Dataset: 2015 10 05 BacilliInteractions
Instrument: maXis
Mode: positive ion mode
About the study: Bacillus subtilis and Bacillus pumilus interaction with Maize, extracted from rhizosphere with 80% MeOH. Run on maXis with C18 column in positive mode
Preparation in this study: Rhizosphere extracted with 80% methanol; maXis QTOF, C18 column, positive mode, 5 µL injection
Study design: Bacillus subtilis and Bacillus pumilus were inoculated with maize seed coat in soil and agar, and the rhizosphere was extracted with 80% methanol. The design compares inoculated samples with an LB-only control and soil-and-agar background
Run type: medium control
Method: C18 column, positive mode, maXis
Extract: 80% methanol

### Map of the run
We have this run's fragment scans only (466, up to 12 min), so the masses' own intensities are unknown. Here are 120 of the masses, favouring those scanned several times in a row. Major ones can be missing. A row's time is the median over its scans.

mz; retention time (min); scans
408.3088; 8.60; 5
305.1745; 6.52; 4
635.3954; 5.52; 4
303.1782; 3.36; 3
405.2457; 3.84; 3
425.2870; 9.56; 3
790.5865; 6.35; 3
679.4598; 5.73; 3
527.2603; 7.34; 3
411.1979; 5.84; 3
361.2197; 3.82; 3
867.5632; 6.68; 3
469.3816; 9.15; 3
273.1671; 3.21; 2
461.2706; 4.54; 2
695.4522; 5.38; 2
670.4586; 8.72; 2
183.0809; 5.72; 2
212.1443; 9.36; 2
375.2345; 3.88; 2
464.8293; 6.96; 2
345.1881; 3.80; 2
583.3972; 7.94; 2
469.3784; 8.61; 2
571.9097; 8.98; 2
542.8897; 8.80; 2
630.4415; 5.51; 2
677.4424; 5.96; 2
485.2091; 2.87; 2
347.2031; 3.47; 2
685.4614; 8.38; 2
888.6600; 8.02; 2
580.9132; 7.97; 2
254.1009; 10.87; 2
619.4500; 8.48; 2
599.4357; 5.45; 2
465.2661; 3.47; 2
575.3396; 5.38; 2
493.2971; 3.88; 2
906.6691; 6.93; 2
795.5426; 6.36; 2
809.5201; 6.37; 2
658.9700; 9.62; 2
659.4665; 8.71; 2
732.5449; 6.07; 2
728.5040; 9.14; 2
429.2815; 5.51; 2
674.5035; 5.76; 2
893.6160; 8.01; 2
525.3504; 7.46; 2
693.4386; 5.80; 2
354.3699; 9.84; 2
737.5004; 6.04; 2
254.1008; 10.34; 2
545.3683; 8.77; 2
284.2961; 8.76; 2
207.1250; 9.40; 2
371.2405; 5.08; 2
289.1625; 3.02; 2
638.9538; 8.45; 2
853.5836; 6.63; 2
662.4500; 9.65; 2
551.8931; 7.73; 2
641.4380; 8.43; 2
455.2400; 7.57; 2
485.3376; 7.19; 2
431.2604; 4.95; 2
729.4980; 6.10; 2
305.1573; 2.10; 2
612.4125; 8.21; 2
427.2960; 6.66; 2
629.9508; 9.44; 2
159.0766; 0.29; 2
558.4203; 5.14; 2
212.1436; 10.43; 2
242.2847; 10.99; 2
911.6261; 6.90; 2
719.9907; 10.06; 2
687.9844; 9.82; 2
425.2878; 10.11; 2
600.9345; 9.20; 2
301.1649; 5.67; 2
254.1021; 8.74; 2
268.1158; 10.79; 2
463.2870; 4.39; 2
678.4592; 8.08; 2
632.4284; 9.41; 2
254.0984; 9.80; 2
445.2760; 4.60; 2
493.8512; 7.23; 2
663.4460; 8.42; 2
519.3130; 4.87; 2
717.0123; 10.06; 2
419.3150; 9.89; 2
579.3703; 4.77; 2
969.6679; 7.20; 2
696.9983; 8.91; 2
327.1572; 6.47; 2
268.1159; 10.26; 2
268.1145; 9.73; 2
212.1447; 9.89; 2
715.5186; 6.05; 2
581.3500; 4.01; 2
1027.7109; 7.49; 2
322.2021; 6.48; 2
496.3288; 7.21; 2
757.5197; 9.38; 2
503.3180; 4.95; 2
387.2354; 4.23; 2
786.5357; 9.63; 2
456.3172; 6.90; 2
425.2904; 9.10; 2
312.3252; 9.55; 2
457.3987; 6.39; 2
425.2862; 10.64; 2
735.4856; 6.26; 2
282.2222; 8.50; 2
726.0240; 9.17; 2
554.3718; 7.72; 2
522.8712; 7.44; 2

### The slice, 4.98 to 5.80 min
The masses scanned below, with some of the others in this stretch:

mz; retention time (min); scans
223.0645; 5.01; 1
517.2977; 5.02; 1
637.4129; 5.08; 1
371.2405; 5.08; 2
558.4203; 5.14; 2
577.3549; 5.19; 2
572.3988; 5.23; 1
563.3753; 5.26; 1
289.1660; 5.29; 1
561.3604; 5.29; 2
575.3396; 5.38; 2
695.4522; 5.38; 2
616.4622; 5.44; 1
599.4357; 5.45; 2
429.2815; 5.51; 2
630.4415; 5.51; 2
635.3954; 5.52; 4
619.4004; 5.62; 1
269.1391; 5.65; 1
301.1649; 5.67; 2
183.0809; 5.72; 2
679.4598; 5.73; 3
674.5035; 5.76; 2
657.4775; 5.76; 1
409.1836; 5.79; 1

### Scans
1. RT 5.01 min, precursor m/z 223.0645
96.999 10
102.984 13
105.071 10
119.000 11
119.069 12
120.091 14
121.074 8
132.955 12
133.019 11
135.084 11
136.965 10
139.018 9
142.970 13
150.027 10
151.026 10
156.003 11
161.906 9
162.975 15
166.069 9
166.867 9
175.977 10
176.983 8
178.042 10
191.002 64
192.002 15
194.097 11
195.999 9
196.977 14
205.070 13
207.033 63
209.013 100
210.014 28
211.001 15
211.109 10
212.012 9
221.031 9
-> Mass differences fit CH3NO to 178.042. Low-mass fragments fit 119.069 C5H11O3+, 105.071 C8H9+. No confident formula. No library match.

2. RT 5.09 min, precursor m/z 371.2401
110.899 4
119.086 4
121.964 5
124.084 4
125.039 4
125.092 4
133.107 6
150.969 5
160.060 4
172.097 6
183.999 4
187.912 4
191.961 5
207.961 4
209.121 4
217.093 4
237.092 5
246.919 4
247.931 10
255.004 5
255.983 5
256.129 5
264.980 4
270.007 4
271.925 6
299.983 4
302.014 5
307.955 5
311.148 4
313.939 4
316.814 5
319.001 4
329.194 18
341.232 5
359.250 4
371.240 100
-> Best ion formula, uncertain: C18H36NaO6+.

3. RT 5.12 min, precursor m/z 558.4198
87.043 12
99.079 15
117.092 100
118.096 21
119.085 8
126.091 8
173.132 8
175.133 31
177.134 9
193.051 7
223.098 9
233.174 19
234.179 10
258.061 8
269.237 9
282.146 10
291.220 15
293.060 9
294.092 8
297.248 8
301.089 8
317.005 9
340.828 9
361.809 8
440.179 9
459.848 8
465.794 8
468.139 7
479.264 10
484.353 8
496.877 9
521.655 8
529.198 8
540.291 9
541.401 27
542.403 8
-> Best ion formula, uncertain: C27H60NO10+.
Candidates for C27H56O10 [M+NH4]+, with the chance of each:
PPG (9), CC(O)COC(C)COC(C)COC(C)COC(C)COC(C)COC(C)COC(C)COC(C)CO 0.20
none of these 0.80
Peak formulas, by exact mass:
87.043 = C4H7O2+
117.092 = C6H13O2+
119.085 = C9H11+
173.132 = C13H17+
175.133 = C9H19O3+
193.051 = C10H9O4+
223.098 = C12H15O4+
233.174 = C12H25O4+

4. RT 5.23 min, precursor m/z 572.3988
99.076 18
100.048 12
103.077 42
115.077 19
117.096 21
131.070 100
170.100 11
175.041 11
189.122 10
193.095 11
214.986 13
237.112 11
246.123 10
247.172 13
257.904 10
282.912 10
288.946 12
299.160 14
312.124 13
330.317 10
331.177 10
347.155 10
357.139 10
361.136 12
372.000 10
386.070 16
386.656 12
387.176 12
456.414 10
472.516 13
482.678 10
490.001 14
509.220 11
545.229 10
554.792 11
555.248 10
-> Low-mass fragments fit 115.077 C6H11O2+, 103.077 C5H11O2+. No confident formula. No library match.

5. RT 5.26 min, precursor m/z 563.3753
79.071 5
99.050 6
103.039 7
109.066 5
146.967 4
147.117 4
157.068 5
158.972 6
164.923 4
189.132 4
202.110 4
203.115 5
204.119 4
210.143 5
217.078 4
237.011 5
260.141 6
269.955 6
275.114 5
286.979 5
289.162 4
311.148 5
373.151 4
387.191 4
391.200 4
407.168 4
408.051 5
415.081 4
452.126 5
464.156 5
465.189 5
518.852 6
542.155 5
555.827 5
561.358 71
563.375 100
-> Low-mass fragments fit 109.066 C7H9O+, 103.039 C4H7O3+. No confident formula. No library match.

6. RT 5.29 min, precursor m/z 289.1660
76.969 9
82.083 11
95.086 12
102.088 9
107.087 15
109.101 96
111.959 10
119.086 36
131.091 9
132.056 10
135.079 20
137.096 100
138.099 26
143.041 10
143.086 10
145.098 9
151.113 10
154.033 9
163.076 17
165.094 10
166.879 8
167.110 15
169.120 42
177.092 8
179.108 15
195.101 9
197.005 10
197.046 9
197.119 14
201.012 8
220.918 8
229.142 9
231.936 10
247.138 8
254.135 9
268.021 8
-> Low-mass fragments fit 151.113 C10H15O+, 143.086 C11H11+, 119.086 C9H11+, 109.101 C8H13+, 107.087 C8H11+, 95.086 C7H11+. Formula candidates: C15H21N4O2+ 0.26. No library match.

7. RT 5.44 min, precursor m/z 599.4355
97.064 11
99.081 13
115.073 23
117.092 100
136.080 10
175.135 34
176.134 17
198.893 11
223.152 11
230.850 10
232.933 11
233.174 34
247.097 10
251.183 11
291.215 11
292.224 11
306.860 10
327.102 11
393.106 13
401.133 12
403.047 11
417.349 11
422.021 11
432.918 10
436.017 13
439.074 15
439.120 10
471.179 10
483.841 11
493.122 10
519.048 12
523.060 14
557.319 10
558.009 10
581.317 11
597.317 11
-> [M+H]+ of C30H62O11; best candidate, uncertain: PPG (10), CC(O)COC(C)COC(C)COC(C)COC(C)COC(C)COC(C)COC(C)COC(C)COC(C)CO. Much of the strong signal is not assigned to this ion.

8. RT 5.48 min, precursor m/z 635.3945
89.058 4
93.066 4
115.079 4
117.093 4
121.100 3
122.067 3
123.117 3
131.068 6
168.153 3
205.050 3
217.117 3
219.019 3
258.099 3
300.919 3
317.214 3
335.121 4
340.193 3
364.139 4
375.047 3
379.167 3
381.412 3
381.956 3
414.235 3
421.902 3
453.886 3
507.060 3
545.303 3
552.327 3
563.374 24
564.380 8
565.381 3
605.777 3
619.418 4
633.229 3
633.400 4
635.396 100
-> Best ion formula, uncertain: C30H60NaO12+. This ion alone may not settle the call.

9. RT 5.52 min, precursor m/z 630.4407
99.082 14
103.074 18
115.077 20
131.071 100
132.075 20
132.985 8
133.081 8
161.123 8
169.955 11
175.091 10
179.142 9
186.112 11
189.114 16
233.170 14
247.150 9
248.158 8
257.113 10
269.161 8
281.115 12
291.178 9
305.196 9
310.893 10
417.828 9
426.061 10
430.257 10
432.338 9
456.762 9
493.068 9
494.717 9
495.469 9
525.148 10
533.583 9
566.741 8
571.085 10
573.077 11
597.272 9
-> Best ion formula, uncertain: C30H64NO12+. This ion alone may not settle the call.
Peak formulas, by exact mass:
99.082 = C6H11O+
103.074 = C5H11O2+
115.077 = C6H11O2+
131.071 = C6H11O3+
179.142 = C12H19O+
186.112 = C9H16NO3+
189.114 = C9H17O4+
247.150 = C19H19+
269.161 = C11H25O7+
281.115 = C18H17O3+
305.196 = C15H29O6+

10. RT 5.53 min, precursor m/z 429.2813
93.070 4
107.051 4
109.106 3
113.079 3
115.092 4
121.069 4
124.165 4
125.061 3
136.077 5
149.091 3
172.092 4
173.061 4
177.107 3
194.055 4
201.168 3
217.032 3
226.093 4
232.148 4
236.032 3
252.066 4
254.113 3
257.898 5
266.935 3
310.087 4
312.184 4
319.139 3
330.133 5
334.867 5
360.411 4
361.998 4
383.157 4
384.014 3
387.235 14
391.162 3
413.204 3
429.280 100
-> Mass differences fit C3H6 to 387.235. Low-mass fragments fit 149.091 C5H13N2O3+, 93.070 C7H9+. No confident formula. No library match.

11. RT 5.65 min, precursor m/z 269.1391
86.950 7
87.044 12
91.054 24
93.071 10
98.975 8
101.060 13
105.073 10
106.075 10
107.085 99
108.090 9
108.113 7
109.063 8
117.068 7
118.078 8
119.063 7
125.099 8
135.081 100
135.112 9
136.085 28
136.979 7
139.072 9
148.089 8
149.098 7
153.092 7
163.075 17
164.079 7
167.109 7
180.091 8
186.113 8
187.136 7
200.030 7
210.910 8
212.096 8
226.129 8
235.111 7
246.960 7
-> Best ion formula, uncertain: C14H21O5+.
Candidates for C14H20O5 [M+H]+, with the chance of each:
C=C(COC(C)=O)CC1(C(=O)OCC)CCCC1=O 0.04
CCOC(=O)C1(C)CCCC(COC(C)=O)=CC1=O 0.04
Cheimonophyllal, CC(C)C(=O)C1=C(C=O)C2CCC(C)(O)C(O)C2O1 0.03
none of these 0.89
Peak formulas, by exact mass:
87.044 = C4H7O2+
91.054 = C7H7+
93.071 = C7H9+
101.060 = C5H9O2+
107.085 = C8H11+
135.081 = C9H11O+
153.092 = C9H13O2+
163.075 = C10H11O2+

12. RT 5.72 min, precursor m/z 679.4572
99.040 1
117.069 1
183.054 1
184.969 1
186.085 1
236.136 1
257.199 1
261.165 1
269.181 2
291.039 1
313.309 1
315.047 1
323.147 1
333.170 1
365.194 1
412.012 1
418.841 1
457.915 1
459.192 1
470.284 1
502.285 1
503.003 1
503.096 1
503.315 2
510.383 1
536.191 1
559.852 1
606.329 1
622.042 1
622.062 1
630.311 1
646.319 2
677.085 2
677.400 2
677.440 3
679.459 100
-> Best ion formula, uncertain: C33H68NaO12+. This ion alone may not settle the call.

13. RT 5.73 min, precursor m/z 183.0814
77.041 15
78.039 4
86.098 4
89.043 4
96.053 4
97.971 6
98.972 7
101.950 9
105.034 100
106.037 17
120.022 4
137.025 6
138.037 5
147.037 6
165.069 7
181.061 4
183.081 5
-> [M+H]+ of C13H10O; best candidate, uncertain: Benzophenone, O=C(c1ccccc1)c1ccccc1. A better scan would help confirm this.
Candidates for C13H10O [M+H]+, with the chance of each:
Benzophenone, O=C(c1ccccc1)c1ccccc1 0.54
none of these 0.46
Peak formulas, by exact mass:
105.034 = C7H5O+ loss of C6H6
165.069 = C13H9+ loss of H2O
183.081 = C13H11O+ (precursor)

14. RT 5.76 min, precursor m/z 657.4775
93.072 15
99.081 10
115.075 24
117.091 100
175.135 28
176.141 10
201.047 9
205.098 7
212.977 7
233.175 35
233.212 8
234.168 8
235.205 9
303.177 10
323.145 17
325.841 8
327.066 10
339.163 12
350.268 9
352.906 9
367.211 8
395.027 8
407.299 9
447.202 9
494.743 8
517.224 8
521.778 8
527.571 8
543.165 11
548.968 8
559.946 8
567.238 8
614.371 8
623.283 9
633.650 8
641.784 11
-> Best ion formula, uncertain: C33H69O12+.
Candidates for C33H68O12 [M+H]+, with the chance of each:
PPG (11), CC(O)COC(C)COC(C)COC(C)COC(C)COC(C)COC(C)COC(C)COC(C)COC(C)COC(C)CO 0.45
none of these 0.55
Peak formulas, by exact mass:
99.081 = C6H11O+
115.075 = C6H11O2+
117.091 = C6H13O2+
233.175 = C12H25O4+
233.212 = C13H29O3+
235.205 = C16H27O+
303.177 = C22H23O+
339.163 = C14H27O9+
407.299 = C21H43O7+

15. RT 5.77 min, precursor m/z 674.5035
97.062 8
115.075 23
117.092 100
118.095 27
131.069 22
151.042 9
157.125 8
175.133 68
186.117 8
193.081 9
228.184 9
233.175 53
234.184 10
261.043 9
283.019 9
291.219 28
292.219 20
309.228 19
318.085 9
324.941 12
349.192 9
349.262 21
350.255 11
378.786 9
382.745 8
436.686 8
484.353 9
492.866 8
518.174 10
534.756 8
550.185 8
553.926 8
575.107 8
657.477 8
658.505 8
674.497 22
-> Best ion formula, uncertain: C33H72NO12+. This ion alone may not settle the call.
Peak formulas, by exact mass:
115.075 = C6H11O2+
117.092 = C6H13O2+
175.133 = C9H19O3+
233.175 = C12H25O4+
291.219 = C15H31O5+
309.228 = C15H33O6+
350.255 = C17H36NO6+
657.477 = C33H69O12+ loss of NH3

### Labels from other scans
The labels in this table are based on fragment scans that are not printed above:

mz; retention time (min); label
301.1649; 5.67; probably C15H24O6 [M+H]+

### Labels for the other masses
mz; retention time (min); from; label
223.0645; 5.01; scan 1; unassigned
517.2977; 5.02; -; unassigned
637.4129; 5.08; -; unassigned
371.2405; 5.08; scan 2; tentatively C18H36NaO6+
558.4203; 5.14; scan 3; tentatively C27H60NO10+
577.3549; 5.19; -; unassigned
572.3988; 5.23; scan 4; unassigned
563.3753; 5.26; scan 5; unassigned
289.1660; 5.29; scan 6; unassigned
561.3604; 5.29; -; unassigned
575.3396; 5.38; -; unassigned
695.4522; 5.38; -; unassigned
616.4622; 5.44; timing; probably [M+NH4]+ of the molecule that gives 599.4357 (tentatively PPG (10)), usually a lab contaminant
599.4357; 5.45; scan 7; tentatively PPG (10), C30H62O11 [M+H]+ (the spectrum may be mixed), usually a lab contaminant
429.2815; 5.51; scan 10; unassigned
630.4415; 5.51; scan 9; tentatively C30H64NO12+
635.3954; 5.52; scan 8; tentatively C30H60NaO12+
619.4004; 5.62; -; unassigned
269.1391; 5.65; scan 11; tentatively C14H21O5+
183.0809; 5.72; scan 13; tentatively Benzophenone, C13H10O [M+H]+, usually a lab contaminant
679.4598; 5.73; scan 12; tentatively C33H68NaO12+
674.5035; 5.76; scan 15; tentatively C33H72NO12+
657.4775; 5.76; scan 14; tentatively C33H69O12+
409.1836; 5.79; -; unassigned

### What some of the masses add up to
- At 5.45 min, 2 masses probably come from one molecule, tentatively PPG (10) (C30H62O11), usually a lab contaminant: 599.4357 [M+H]+ and 616.4622 [M+NH4]+.